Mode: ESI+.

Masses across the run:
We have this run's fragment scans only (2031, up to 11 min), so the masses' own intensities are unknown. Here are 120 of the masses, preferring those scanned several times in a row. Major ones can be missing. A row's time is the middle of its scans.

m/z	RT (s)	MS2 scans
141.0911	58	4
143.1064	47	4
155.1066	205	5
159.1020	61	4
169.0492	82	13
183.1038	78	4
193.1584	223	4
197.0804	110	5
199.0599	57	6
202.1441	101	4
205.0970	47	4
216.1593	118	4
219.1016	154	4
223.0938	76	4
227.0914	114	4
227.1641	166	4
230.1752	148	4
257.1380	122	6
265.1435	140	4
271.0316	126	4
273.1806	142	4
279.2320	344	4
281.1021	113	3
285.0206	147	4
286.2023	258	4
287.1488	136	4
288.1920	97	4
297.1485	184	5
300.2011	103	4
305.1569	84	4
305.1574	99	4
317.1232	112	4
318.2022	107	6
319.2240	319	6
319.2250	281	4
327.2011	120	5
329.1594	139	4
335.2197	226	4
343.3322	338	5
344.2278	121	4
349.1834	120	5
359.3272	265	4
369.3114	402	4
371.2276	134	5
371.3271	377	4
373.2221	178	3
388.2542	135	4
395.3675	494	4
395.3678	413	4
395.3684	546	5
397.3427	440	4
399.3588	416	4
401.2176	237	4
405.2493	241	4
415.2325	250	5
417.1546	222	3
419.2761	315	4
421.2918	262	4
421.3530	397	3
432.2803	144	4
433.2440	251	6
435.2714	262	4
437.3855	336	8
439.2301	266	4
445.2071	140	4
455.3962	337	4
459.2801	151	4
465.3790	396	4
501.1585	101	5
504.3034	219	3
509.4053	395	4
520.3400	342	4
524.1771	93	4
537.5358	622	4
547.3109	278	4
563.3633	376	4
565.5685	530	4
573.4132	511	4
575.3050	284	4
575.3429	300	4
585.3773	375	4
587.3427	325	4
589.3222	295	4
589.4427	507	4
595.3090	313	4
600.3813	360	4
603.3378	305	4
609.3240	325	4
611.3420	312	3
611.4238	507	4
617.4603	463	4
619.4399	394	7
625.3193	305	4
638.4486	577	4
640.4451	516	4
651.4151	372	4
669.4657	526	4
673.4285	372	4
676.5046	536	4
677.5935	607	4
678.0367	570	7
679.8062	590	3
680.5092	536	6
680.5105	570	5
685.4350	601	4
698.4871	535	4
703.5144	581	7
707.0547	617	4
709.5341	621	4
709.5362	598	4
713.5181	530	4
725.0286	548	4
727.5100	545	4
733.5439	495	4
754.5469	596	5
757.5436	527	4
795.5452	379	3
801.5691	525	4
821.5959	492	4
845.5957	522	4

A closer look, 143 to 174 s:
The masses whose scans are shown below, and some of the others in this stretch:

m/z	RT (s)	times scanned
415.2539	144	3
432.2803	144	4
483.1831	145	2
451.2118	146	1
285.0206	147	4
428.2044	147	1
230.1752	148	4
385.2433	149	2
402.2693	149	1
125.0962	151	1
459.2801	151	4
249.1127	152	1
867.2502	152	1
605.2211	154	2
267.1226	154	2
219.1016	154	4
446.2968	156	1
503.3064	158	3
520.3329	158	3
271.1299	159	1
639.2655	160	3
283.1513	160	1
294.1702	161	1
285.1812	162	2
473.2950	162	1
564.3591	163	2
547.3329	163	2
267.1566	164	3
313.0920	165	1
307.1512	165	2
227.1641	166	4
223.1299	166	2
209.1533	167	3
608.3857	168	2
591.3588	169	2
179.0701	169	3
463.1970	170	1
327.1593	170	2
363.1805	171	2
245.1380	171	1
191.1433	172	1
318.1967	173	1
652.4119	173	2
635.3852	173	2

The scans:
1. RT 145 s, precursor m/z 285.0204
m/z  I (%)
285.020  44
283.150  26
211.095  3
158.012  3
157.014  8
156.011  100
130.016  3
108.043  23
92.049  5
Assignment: [M+H]+ of C10H9ClN4O2S; best candidate, uncertain: Sulfachloropyridazine, Nc1ccc(S(=O)(=O)Nc2ccc(Cl)nn2)cc1. Confidence 0.52. Likely class: Benzene and substituted derivatives. This scan alone may not settle the call.
Chance of each structure for C10H9ClN4O2S [M+H]+: Sulfachloropyridazine, Nc1ccc(S(=O)(=O)Nc2ccc(Cl)nn2)cc1: 0.52; Sulfaclozine, Nc1ccc(S(=O)(=O)Nc2cncc(Cl)n2)cc1: 0.34; sulfachlorpyrazine, Nc1ccc(S(=O)(=O)Nc2cnc(Cl)cn2)cc1: 0.03; other: 0.11

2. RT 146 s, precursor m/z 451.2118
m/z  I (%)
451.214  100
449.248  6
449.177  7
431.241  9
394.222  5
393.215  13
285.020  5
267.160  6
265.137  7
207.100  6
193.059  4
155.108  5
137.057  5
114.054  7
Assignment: Fragments with one fitting formula: 114.054 C5H8NO2+. No confident formula. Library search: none.

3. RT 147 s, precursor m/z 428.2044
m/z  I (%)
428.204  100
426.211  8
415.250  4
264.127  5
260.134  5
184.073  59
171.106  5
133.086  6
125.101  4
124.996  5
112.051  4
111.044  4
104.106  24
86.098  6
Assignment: A weak lead: LPC 9:1;O2, C17H34NO9P, [M+H]+. Confidence 0.58.

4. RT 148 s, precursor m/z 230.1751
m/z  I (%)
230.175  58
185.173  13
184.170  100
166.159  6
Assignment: Likely formula C12H23NO3 ([M+H]+, ion C12H24NO3+). Confidence 0.99. Likely class: Carboxylic acids and derivatives.

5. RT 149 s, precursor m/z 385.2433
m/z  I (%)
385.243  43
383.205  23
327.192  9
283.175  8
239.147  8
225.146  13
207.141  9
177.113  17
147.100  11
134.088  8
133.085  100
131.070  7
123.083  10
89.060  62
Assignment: Likely formula C17H36O9 ([M+H]+, ion C17H37O9+). Confidence 0.75.

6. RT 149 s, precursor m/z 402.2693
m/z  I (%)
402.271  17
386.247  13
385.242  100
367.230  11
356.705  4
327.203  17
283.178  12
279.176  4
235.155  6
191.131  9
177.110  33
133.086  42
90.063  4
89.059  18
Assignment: Comes out with scan 5, and together they fit one molecule, C17H36O9, as [M+H]+ there and [M+NH4]+ here. So this ion is probably C17H40NO9+.

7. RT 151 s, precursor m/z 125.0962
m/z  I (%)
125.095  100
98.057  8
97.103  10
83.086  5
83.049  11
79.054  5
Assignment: Mass differences fit C2H2O to 83.086, C3H6 to 83.049, C2H6O to 79.054. The ion is C8H13O+. Confidence 1.00.

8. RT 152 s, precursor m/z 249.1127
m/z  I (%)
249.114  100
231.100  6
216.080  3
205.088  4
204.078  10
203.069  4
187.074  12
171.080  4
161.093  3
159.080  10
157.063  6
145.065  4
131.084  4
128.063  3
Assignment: No confident formula. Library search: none.

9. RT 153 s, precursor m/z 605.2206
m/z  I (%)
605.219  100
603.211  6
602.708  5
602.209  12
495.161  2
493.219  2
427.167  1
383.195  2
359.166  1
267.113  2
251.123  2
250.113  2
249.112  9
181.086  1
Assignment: The ion is C28H38NaO13+. This scan alone may not settle the call.

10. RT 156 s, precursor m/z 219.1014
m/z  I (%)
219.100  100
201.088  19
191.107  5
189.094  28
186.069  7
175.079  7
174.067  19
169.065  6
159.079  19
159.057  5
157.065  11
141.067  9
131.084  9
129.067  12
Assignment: Mass differences fit CO to 191.107, C2H4O2 to 159.079. The ion is C13H15O3+. This scan alone may not settle the call.

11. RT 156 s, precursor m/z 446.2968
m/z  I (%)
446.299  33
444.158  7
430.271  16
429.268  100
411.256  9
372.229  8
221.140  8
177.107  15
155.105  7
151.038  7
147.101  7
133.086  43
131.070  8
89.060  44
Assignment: Tentative composition C19H44NO10+. This ion alone may not settle the call. Confidence 0.87.

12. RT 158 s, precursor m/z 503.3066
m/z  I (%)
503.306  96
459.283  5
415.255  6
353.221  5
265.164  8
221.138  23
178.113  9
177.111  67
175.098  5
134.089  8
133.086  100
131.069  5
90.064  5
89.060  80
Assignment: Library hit: undecaethylene glycol; C22H46O12; [M+H]+; OCCOCCOCCOCCOCCOCCOCCOCCOCCOCCOCCO. Regioisomers cannot be ruled out by MS2. (Organooxygen compounds)

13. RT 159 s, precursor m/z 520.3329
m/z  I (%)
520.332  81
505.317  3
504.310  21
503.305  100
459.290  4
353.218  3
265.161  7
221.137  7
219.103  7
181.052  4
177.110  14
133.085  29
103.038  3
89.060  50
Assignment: Comes out with scan 12, and together they fit one molecule, C22H46O12, as [M+H]+ there and [M+NH4]+ here. Mass differences fit NH3 to 503.305. Likely undecaethylene glycol, OCCOCCOCCOCCOCCOCCOCCOCCOCCOCCOCCO (C22H46O12, [M+NH4]+). Confidence 0.84. Likely class: Organooxygen compounds.
Chance of each structure for C22H46O12 [M+NH4]+: undecaethylene glycol, OCCOCCOCCOCCOCCOCCOCCOCCOCCOCCOCCO: 0.84; other: 0.16

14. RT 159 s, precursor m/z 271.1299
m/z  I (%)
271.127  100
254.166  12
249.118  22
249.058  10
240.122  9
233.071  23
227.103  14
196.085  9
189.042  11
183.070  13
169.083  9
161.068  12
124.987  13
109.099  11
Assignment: No confident formula. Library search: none.

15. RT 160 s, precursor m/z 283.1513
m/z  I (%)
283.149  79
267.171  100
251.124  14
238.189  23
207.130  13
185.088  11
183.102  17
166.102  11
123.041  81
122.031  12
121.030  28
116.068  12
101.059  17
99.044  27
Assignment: Mass differences fit CH4O to 251.124. Fragments with one fitting formula: 99.044 C5H7O2+. No confident formula. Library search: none.

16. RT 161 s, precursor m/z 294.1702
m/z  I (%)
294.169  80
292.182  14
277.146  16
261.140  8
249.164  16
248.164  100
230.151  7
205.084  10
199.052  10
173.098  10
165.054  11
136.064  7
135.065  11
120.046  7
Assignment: The ion is C16H24NO4+. Confidence 0.92.

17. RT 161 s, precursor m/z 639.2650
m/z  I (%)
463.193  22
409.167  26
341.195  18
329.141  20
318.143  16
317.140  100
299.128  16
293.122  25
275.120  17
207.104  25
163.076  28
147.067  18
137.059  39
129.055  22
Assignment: Tentative composition C31H43O14+. This scan alone may not settle the call.

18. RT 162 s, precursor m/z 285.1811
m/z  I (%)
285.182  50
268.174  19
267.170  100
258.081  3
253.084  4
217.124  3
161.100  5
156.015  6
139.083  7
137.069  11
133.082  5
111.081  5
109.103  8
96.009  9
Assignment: Mass differences fit H2O to 267.170. Tentative composition C14H25N2O4+. Confidence 0.59.

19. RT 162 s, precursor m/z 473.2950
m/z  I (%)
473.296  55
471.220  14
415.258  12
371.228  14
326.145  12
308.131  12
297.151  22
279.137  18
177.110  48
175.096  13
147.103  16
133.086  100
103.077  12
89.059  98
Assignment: Likely formula C21H44O11 ([M+H]+, ion C21H45O11+). Confidence 0.84. Likely class: Organooxygen compounds.

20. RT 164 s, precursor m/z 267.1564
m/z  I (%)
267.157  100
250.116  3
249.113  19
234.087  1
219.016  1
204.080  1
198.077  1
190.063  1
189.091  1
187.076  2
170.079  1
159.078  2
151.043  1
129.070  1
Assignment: Tentative composition C13H24NaO4+. This scan alone may not settle the call.

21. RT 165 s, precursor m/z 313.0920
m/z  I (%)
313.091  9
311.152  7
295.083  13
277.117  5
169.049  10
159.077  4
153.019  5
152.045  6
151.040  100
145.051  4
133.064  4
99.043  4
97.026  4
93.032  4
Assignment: Mass differences fit C6H10O5 to 151.040. Likely formula C14H16O8 ([M+H]+, ion C14H17O8+). Confidence 0.81.

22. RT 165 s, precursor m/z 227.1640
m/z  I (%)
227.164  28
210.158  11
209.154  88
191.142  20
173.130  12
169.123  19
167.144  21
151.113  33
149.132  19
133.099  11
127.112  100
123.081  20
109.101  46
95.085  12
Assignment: Mass differences fit H2O to 209.154, 2 H2O to 191.142, C2H4O2 to 167.144. Likely formula C13H22O3 ([M+H]+, ion C13H23O3+). Confidence 0.88.
Chance of each structure for C13H22O3 [M+H]+: 6,6-dimethyl-2,5,10-undecanetrione, CC(=O)CCCC(C)(C)C(=O)CCC(C)=O: 0.19; other: 0.81

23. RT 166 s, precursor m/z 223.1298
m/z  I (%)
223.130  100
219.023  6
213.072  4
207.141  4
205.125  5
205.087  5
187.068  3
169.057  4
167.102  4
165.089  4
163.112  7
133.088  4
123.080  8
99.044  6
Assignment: Tentative composition C11H20NaO3+. This scan alone may not settle the call.

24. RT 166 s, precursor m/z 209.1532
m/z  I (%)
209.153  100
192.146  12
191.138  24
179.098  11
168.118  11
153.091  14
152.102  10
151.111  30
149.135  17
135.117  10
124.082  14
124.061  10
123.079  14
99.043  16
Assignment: Mass differences fit C4H8 to 153.091. The ion is C13H21O2+.

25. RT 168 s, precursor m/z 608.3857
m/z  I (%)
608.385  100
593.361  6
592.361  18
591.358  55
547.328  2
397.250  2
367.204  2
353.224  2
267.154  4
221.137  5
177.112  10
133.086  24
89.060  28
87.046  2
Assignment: Mass differences fit NH3 to 591.358. Likely HO-PEG13-OH, OCCOCCOCCOCCOCCOCCOCCOCCOCCOCCOCCOCCOCCO (C26H54O14, [M+NH4]+). This scan alone may not settle the call. Confidence 0.88.
Chance of each structure for C26H54O14 [M+NH4]+: HO-PEG13-OH, OCCOCCOCCOCCOCCOCCOCCOCCOCCOCCOCCOCCOCCO: 0.88; other: 0.12

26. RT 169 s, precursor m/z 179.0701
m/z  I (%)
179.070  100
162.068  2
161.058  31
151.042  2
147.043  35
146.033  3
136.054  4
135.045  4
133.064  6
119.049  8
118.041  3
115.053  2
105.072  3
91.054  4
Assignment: Mass differences fit CH4O to 147.043, CH2O2 to 133.064, C2H4O2 to 119.049. [M+H]+ of C10H10O3; best candidate, uncertain: Coniferyl aldehyde, COc1cc(C=CC=O)ccc1O. This scan alone may not settle the call. Confidence 0.67.
Chance of each structure for C10H10O3 [M+H]+: Coniferyl aldehyde, COc1cc(C=CC=O)ccc1O: 0.67; 3-(3-hydroxy-4-methoxyphenyl)prop-2-enal, COc1ccc(C=CC=O)cc1O: 0.04; other: 0.29

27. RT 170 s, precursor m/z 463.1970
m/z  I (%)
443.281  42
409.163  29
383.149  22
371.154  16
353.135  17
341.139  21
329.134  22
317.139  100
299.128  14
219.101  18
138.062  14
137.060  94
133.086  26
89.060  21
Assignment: Mass differences fit C6H10O4 to 317.139. Tentative composition C24H31O9+. Confidence 0.81.

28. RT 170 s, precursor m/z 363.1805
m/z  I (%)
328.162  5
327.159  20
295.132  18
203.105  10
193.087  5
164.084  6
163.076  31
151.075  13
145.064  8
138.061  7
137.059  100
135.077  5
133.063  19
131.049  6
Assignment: The ion is C20H27O6+. Confidence 1.00. Likely class: Dibenzylbutane lignans.

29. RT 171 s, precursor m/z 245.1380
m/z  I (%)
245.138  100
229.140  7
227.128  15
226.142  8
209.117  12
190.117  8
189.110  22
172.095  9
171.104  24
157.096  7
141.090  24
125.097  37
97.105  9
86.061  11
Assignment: Mass differences fit H2O to 227.128, 2 H2O to 209.117. Tentative composition C12H21O5+.

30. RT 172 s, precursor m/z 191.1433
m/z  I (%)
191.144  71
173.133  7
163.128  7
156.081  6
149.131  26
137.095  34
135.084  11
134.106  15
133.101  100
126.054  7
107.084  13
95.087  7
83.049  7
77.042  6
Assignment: The ion is C13H19O+. Confidence 0.93.
Chance of each structure for C13H18O [M+H]+: 4-[(4R)-4-prop-1-en-2-ylcyclohexen-1-yl]but-3-en-2-one, C=C(C)C1CC=C(C=CC(C)=O)CC1: 0.08; 4-(2,4,4-trimethylcyclohexa-1,5-dien-1-yl)but-3-en-2-one, CC(=O)C=CC1=C(C)CC(C)(C)C=C1: 0.07; Megastigmatrienone, C=CC=CC1C(C)=CC(=O)CC1(C)C: 0.05; 4-(2,6,6-Trimethylcyclohexa-1,3-dienyl)but-3-en-2-one, CC(=O)C=CC1=C(C)C=CCC1(C)C: 0.05; other: 0.75

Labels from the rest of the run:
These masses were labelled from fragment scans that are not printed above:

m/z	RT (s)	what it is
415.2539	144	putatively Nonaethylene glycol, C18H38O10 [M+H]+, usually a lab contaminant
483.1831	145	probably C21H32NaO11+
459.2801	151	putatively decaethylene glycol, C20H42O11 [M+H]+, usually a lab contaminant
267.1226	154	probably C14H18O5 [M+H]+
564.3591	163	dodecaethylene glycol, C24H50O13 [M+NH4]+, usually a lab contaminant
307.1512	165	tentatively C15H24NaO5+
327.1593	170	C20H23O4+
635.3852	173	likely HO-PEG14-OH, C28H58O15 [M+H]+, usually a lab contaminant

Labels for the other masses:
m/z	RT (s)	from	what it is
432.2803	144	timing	probably [M+NH4]+ of the molecule that gives 415.2539 (putatively Nonaethylene glycol), usually a lab contaminant
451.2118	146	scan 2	unlabelled
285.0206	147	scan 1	tentatively Sulfachloropyridazine, C10H9ClN4O2S [M+H]+, often an added standard
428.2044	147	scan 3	tentatively LPC 9:1;O2, C17H34NO9P [M+H]+
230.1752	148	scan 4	probably C12H23NO3 [M+H]+
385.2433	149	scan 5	probably C17H36O9 [M+H]+
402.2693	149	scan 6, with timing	probably [M+NH4]+ of the molecule that gives 385.2433 (C17H36O9)
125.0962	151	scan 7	C8H13O+
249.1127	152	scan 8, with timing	probably [M+H-H2O]+ of the molecule that gives 267.1226 (C14H18O5)
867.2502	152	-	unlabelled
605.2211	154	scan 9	probably C28H38NaO13+
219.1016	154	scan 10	probably C13H15O3+
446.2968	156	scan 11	tentatively C19H44NO10+
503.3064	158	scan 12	putatively undecaethylene glycol, C22H46O12 [M+H]+, usually a lab contaminant
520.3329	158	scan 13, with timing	probably [M+NH4]+ of the molecule that gives 503.3064 (putatively undecaethylene glycol), usually a lab contaminant
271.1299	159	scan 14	unlabelled
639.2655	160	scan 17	tentatively C31H43O14+
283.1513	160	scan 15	unlabelled
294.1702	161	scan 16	C16H24NO4+
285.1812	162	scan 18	tentatively C14H25N2O4+
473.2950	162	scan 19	probably C21H44O11 [M+H]+
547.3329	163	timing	probably [M+H]+ of the molecule that gives 564.3591 (dodecaethylene glycol), usually a lab contaminant
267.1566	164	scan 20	tentatively C13H24NaO4+
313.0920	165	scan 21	probably C14H16O8 [M+H]+
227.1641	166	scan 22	probably C13H22O3 [M+H]+
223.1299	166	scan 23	tentatively C11H20NaO3+
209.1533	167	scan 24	probably C13H21O2+
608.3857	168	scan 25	likely HO-PEG13-OH, C26H54O14 [M+NH4]+, usually a lab contaminant
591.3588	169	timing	probably [M+H]+ of the molecule that gives 608.3857 (likely HO-PEG13-OH), usually a lab contaminant
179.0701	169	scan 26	tentatively Coniferyl aldehyde, C10H10O3 [M+H]+
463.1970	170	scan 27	tentatively C24H31O9+
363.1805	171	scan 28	C20H27O6+
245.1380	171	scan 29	tentatively C12H21O5+
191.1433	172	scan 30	C13H19O+
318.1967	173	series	likely an ethoxylated polymer, one of a series with steps of C2H4O
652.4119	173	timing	probably [M+NH4]+ of the molecule that gives 635.3852 (likely HO-PEG14-OH), usually a lab contaminant

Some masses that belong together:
- At 144 s, 2 masses probably come from one molecule, putatively Nonaethylene glycol (C18H38O10), usually a lab contaminant: 415.2539 [M+H]+ and 432.2803 [M+NH4]+.
- At 149 s, 2 masses probably come from one molecule, C17H36O9: 385.2433 [M+H]+ and 402.2693 [M+NH4]+.
- At 154 s, 2 masses probably come from one molecule, C14H18O5: 267.1226 [M+H]+ and 249.1127 [M+H-H2O]+.
- At 158 s, 2 masses probably come from one molecule, putatively undecaethylene glycol (C22H46O12), usually a lab contaminant: 503.3064 [M+H]+ and 520.3329 [M+NH4]+.
- At 163 s, 2 masses probably come from one molecule, dodecaethylene glycol (C24H50O13), usually a lab contaminant: 564.3591 [M+NH4]+ and 547.3329 [M+H]+.
- At 168 s, 2 masses probably come from one molecule, likely HO-PEG13-OH (C26H54O14), usually a lab contaminant: 608.3857 [M+NH4]+ and 591.3588 [M+H]+.
- At 173 s, 2 masses probably come from one molecule, likely HO-PEG14-OH (C28H58O15), usually a lab contaminant: 635.3852 [M+H]+ and 652.4119 [M+NH4]+.